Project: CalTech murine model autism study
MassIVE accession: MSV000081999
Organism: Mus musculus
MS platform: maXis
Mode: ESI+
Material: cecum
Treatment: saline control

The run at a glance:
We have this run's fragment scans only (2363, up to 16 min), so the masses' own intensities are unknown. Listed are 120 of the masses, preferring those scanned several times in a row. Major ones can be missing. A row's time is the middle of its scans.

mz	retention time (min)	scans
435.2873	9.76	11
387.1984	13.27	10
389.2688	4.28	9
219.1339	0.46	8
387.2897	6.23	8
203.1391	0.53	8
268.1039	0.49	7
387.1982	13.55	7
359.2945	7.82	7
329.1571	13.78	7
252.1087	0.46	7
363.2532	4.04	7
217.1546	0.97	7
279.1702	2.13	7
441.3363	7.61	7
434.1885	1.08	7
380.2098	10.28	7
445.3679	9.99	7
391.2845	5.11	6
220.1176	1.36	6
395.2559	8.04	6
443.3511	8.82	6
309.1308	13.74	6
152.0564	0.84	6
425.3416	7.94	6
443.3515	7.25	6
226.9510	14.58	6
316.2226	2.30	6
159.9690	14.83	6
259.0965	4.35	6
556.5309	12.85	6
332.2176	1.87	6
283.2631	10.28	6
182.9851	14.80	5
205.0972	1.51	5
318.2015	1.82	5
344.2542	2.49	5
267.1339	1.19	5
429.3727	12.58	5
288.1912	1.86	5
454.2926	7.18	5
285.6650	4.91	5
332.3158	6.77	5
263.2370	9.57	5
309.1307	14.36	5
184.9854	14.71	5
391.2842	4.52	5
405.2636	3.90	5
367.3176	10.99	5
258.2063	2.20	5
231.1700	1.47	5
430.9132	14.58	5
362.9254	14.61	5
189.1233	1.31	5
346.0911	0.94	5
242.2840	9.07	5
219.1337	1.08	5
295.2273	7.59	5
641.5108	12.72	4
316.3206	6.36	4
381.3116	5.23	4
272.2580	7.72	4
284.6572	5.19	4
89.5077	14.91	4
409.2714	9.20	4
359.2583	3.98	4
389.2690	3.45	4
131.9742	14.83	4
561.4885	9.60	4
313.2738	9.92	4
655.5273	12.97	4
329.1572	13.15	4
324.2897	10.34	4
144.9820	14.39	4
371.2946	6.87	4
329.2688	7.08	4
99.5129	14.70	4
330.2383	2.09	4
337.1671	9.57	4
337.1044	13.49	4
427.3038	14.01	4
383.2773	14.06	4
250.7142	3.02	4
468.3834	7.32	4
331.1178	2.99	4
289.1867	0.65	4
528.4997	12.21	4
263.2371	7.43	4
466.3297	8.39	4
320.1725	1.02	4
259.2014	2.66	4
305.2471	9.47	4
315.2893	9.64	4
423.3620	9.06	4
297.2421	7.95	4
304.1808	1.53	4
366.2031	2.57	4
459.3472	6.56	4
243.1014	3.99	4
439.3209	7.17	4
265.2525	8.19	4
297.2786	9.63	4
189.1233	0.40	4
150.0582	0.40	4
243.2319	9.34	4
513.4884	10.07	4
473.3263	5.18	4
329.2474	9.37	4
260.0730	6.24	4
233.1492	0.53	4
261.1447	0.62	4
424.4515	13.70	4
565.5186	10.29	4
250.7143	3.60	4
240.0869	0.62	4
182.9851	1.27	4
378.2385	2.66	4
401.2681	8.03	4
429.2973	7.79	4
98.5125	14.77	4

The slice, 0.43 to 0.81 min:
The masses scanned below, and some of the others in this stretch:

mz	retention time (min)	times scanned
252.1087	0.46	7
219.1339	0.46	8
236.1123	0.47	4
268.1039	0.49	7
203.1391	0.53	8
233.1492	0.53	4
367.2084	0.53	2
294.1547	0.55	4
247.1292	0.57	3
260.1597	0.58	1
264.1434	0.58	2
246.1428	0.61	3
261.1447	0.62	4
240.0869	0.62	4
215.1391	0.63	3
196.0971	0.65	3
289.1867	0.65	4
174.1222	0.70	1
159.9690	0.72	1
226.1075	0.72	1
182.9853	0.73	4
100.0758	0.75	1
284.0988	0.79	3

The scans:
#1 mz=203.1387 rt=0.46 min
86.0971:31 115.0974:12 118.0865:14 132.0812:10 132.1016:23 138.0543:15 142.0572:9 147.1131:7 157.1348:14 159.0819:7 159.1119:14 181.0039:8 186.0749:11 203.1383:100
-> Ion formula C9H19N2O3+; adduct and structure open.

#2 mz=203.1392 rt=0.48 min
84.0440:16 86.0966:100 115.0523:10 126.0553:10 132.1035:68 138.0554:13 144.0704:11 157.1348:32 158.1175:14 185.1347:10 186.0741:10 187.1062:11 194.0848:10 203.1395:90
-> Likely formula C9H18N2O3 ([M+H]+, ion C9H19N2O3+).

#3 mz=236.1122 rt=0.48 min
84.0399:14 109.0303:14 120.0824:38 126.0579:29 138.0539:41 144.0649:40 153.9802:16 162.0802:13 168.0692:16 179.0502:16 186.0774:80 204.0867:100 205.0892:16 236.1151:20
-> [M+H]+ of C9H17NO6; a weak lead is Methyl 2-acetamido-2-deoxy-glucopyranoside, COC1OC(CO)C(O)C(O)C1NC(C)=O or something close to it.

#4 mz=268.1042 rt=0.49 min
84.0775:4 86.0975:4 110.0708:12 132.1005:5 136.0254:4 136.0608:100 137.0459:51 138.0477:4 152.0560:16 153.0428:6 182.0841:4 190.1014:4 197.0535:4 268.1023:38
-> Likely Adenosine, Nc1ncnc2c1ncn2C1OC(CO)C(O)C1O (C10H13N5O4, [M+H]+). (p = 0.75). Likely class: Purine nucleosides.
Candidates for C10H13N5O4 [M+H]+, with the chance of each: Adenosine, Nc1ncnc2c1ncn2C1OC(CO)C(O)C1O 0.75; none of these 0.25
Fragment ions: 110.0708: C5H8N3+ (loss of C5H6N2O4); 137.0459: C5H5N4O+ (loss of C5H9NO3); 152.0560: C5H6N5O+ (loss of C5H8O3); 268.1023: precursor

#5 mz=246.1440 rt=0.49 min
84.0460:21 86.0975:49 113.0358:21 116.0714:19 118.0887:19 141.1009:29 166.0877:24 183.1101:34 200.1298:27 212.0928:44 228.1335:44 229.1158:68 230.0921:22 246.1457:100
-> Best ion formula, uncertain: C10H20N3O4+. A better scan would help confirm this.

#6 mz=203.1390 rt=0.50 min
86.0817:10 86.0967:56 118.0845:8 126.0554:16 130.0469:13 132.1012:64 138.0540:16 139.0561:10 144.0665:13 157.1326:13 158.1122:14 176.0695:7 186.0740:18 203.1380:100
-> Likely formula C9H18N2O3 ([M+H]+, ion C9H19N2O3+). (p = 0.95). Likely class: Carboxylic acids and derivatives.
Candidates for C9H18N2O3 [M+H]+, with the chance of each: Ala-Ile, CCC(C)C(NC(=O)C(C)N)C(=O)O 0.22; Ala-Leu, CC(C)CC(NC(=O)C(C)N)C(=O)O 0.17; none of these 0.61
Fragment ions: 86.0967: C5H12N+ (loss of C4H7NO3); 126.0554: C6H8NO2+; 132.1012: C6H14NO2+ (loss of C3H5NO); 157.1326: C8H17N2O+ (loss of CH2O2); 203.1380: precursor

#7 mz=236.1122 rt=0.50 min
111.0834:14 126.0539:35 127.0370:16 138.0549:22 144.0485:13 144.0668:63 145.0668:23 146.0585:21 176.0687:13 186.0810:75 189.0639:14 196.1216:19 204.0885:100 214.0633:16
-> Ion formula C9H18NO6+; adduct and structure open. A better scan would help confirm this.

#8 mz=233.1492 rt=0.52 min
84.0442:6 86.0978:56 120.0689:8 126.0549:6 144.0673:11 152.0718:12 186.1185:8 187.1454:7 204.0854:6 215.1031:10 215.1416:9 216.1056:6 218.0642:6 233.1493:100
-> Best ion formula, uncertain: C10H21N2O4+.

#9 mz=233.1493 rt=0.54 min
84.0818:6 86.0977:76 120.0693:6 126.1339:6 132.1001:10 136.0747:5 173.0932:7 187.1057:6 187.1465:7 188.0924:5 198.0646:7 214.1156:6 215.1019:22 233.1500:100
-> Likely formula C10H20N2O4 ([M+H]+, ion C10H21N2O4+).

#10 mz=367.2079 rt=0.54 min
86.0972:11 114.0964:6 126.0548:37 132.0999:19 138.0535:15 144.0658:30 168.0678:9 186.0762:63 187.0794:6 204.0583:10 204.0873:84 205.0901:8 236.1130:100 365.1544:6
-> Small ions: 144.0658 C6H10NO3+, 126.0548 C6H8NO2+.

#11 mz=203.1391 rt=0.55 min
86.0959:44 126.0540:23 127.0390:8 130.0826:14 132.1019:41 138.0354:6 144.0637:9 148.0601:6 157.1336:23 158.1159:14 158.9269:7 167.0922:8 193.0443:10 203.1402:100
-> Likely formula C9H18N2O3 ([M+H]+, ion C9H19N2O3+). (p = 0.94). Likely class: Carboxylic acids and derivatives.
Candidates for C9H18N2O3 [M+H]+, with the chance of each: Ala-Ile, CCC(C)C(NC(=O)C(C)N)C(=O)O 0.42; Ala-Leu, CC(C)CC(NC(=O)C(C)N)C(=O)O 0.13; none of these 0.45
Fragment ions: 86.0959: C5H12N+ (loss of C4H7NO3); 126.0540: C6H8NO2+; 132.1019: C6H14NO2+ (loss of C3H5NO); 157.1336: C8H17N2O+ (loss of CH2O2); 203.1402: precursor

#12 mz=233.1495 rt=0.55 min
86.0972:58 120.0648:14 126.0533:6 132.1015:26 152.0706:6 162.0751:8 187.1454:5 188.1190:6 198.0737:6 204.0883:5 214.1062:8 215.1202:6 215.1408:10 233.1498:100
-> Likely formula C10H20N2O4 ([M+H]+, ion C10H21N2O4+). (p = 0.78). Likely class: Carboxylic acids and derivatives.
Fragment ions: 86.0972: C5H12N+ (loss of C5H9NO4); 120.0648: C4H10NO3+ (loss of C6H11NO); 132.1015: C6H14NO2+ (loss of C4H7NO2); 152.0706: C8H10NO2+; 162.0751: C6H12NO4+ (loss of C4H9N); 233.1498: precursor

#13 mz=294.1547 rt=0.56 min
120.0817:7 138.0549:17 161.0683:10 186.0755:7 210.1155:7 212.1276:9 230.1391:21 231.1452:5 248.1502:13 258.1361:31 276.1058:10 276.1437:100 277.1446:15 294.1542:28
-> Likely formula C12H23NO7 ([M+H]+, ion C12H24NO7+). (p = 0.82).
Fragment ions: 138.0549: C7H8NO2+; 212.1276: C11H18NO3+; 230.1391: C11H20NO4+ (loss of CH2O2 + H2O); 276.1437: C12H22NO6+ (loss of H2O); 294.1542: precursor

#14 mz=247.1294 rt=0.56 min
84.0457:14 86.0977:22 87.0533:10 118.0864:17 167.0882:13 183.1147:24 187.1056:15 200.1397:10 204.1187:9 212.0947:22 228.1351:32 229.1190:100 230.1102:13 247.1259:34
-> Best ion formula, uncertain: C10H19N2O5+. A better scan would help confirm this.

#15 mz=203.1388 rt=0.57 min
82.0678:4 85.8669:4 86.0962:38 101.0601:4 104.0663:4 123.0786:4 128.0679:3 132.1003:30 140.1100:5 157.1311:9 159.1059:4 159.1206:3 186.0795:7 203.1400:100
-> Likely formula C9H18N2O3 ([M+H]+, ion C9H19N2O3+).

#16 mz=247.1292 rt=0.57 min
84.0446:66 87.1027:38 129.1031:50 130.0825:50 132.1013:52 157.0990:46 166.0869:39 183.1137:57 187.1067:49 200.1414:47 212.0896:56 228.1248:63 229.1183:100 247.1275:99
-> Best ion formula, uncertain: C10H19N2O5+. A better scan would help confirm this.

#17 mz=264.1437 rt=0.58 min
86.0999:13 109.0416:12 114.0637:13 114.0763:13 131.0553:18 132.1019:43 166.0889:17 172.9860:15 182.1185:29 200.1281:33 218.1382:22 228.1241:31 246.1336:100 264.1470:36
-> Ion formula C11H22NO6+; adduct and structure open. (p = 0.93).
Fragment ions: 132.1019: C6H14NO2+ (loss of C5H8O4); 200.1281: C10H18NO3+ (loss of CH2O2 + H2O); 218.1382: C10H20NO4+ (loss of CH2O2); 246.1336: C11H20NO5+ (loss of H2O); 264.1470: precursor

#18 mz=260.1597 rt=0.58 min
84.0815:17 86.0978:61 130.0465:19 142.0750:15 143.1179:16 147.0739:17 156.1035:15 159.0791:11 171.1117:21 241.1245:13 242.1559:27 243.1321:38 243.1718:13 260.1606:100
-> Best ion formula, uncertain: C11H22N3O4+. A better scan would help confirm this.

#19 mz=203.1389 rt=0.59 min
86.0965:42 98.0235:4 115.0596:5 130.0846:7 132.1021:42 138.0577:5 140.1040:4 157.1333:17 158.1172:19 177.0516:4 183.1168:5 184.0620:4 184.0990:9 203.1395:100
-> Likely formula C9H18N2O3 ([M+H]+, ion C9H19N2O3+). (p = 0.82). Likely class: Carboxylic acids and derivatives.
Candidates for C9H18N2O3 [M+H]+, with the chance of each: Ala-Ile, CCC(C)C(NC(=O)C(C)N)C(=O)O 0.22; Ala-Leu, CC(C)CC(NC(=O)C(C)N)C(=O)O 0.09; none of these 0.69
Fragment ions: 86.0965: C5H12N+ (loss of C4H7NO3); 98.0235: C4H4NO2+; 132.1021: C6H14NO2+ (loss of C3H5NO); 157.1333: C8H17N2O+ (loss of CH2O2); 158.1172: C8H16NO2+ (loss of CH3NO); 203.1395: precursor

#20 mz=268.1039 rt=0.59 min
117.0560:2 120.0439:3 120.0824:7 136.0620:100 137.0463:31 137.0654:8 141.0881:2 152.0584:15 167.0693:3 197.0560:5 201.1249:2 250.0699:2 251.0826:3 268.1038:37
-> Likely Adenosine, Nc1ncnc2c1ncn2C1OC(CO)C(O)C1O (C10H13N5O4, [M+H]+). (p = 0.82).
Candidates for C10H13N5O4 [M+H]+, with the chance of each: Adenosine, Nc1ncnc2c1ncn2C1OC(CO)C(O)C1O 0.82; none of these 0.18
Fragment ions: 136.0620: C5H6N5+ protonated adenine; 137.0463: C5H5N4O+ (loss of C5H9NO3); 152.0584: C7H8N2O2+•; 197.0560: C8H9N2O4+ (loss of C2H5N3); 268.1038: precursor

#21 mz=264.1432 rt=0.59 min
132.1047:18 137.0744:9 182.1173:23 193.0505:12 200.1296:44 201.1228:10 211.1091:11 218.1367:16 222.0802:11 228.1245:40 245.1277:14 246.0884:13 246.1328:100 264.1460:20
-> Ion formula C11H22NO6+; adduct and structure open. A better scan would help confirm this.

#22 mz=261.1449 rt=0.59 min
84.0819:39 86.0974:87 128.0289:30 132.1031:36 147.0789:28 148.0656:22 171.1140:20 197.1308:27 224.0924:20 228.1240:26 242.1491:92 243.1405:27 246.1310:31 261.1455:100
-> Ion formula C11H21N2O5+; adduct and structure open. A better scan would help confirm this.

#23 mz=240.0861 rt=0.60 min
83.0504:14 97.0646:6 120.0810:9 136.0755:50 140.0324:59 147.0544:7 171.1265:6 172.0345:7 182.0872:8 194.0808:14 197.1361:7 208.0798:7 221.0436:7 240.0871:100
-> Best ion formula, uncertain: C11H14NO5+. A better scan would help confirm this.

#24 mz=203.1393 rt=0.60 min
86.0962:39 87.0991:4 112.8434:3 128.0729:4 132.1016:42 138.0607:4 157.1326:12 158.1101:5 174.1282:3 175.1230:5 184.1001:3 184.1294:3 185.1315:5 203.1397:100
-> Likely formula C9H18N2O3 ([M+H]+, ion C9H19N2O3+). (p = 0.95). Likely class: Carboxylic acids and derivatives.
Candidates for C9H18N2O3 [M+H]+, with the chance of each: Ala-Leu, CC(C)CC(NC(=O)C(C)N)C(=O)O 0.35; H-Beta-Ala-Leu-OH, CC(C)CC(NC(=O)CCN)C(=O)O 0.19; Ala-Ile, CCC(C)C(NC(=O)C(C)N)C(=O)O 0.19; none of these 0.27
Fragment ions: 86.0962: C5H12N+ (loss of C4H7NO3); 132.1016: C6H14NO2+ (loss of C3H5NO); 157.1326: C8H17N2O+ (loss of CH2O2); 203.1397: precursor

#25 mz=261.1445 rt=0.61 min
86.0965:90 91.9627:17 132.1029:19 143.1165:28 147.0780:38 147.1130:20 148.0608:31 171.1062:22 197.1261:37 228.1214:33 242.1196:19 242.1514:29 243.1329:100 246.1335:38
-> Neutral losses: H2O to 243.1329, C5H7NO3 to 132.1029. Small ions: 147.1130 C6H15N2O2+, 86.0965 C5H12N+. Commonly read as 86.0965 (leucine or isoleucine immonium), though other structures fit.

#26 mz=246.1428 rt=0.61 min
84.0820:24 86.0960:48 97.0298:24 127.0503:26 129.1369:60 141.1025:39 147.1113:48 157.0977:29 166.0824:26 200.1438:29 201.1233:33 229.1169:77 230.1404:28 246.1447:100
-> Neutral losses: NH3 to 229.1169. Small ions: 86.0960 C5H12N+. Commonly read as 86.0960 (leucine or isoleucine immonium), though other structures fit.

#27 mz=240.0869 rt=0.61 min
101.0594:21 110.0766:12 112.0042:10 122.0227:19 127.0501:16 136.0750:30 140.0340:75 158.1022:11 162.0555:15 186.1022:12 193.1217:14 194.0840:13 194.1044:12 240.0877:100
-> Likely formula C11H13NO5 ([M+H]+, ion C11H14NO5+).

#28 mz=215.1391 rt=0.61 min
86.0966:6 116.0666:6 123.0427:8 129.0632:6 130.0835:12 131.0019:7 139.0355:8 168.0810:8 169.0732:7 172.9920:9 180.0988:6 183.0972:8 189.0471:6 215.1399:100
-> Best ion formula, uncertain: C10H19N2O3+. A better scan would help confirm this.

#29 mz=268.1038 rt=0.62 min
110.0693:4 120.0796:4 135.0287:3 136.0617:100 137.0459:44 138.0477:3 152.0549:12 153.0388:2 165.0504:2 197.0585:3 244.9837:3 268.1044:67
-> Likely formula C10H13N5O4 ([M+H]+, ion C10H14N5O4+). A better scan would help confirm this. (p = 0.86).
Candidates for C10H13N5O4 [M+H]+, with the chance of each: Nc1nc(=O)c2ncn(C3OC(CO)CC3O)c2[nH]1 0.06; 2'-Deoxyguanosine, N=c1nc(O)c2ncn(C3CC(O)C(CO)O3)c2[nH]1 0.05; none of these 0.89
Fragment ions: 136.0617: C5H6N5+ (loss of C5H8O4); 137.0459: C5H5N4O+ (loss of C5H9NO3); 268.1044: precursor

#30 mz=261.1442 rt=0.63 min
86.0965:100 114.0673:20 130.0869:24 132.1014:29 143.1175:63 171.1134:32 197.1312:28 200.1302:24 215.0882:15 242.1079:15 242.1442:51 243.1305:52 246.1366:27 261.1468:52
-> Neutral losses: C5H7NO3 to 132.1014. Small ions: 143.1175 C7H15N2O+, 132.1014 C6H14NO2+, 86.0965 C5H12N+. Commonly read as 86.0965 (leucine or isoleucine immonium), though other structures fit.

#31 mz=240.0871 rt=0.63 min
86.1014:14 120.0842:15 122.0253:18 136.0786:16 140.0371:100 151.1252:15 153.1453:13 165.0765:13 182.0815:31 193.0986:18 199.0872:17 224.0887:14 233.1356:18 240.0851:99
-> Best ion formula, uncertain: C11H14NO5+. A better scan would help confirm this. Some main peaks are unassigned, so the spectrum may be mixed.

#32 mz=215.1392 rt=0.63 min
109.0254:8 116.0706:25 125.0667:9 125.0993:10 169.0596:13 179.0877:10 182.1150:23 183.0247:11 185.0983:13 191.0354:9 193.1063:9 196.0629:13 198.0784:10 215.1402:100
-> Best ion formula, uncertain: C10H19N2O3+. A better scan would help confirm this.

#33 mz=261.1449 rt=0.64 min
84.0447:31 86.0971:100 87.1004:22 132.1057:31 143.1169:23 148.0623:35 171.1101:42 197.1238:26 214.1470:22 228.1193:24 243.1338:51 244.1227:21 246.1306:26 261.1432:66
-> Ion formula C11H21N2O5+; adduct and structure open. A better scan would help confirm this.

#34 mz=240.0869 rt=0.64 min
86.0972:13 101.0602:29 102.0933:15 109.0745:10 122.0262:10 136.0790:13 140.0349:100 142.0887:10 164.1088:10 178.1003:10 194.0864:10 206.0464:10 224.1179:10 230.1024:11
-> Small ions: 101.0602 C5H9O2+.

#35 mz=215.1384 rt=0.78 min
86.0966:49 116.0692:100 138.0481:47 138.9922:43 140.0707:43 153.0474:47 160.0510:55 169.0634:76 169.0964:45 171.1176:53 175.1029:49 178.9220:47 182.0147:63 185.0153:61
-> Best ion formula, uncertain: C10H19N2O3+. This ion alone may not settle the call. Some main peaks are unassigned, so the spectrum may be mixed.

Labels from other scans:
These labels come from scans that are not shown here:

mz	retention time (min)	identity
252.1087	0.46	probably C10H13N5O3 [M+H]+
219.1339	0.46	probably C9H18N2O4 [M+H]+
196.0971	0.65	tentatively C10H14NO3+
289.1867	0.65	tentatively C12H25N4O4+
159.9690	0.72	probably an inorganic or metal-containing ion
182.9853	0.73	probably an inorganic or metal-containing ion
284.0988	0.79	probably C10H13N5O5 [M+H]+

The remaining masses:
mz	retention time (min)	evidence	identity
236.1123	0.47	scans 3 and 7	tentatively Methyl 2-acetamido-2-deoxy-glucopyranoside or an isomer, C9H17NO6 [M+H]+
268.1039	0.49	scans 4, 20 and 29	likely Adenosine, C10H13N5O4 [M+H]+
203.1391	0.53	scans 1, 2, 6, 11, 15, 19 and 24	probably C9H18N2O3 [M+H]+
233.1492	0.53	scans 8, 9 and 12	probably C10H20N2O4 [M+H]+
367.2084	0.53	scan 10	unknown
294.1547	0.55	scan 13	probably C12H23NO7 [M+H]+
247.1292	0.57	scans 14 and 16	tentatively C10H19N2O5+
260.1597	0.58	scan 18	tentatively C11H22N3O4+
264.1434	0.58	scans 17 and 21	C11H22NO6+
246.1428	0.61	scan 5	tentatively C10H20N3O4+
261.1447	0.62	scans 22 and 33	probably C11H21N2O5+
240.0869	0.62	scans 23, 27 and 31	probably C11H13NO5 [M+H]+
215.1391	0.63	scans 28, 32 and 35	tentatively C10H19N2O3+
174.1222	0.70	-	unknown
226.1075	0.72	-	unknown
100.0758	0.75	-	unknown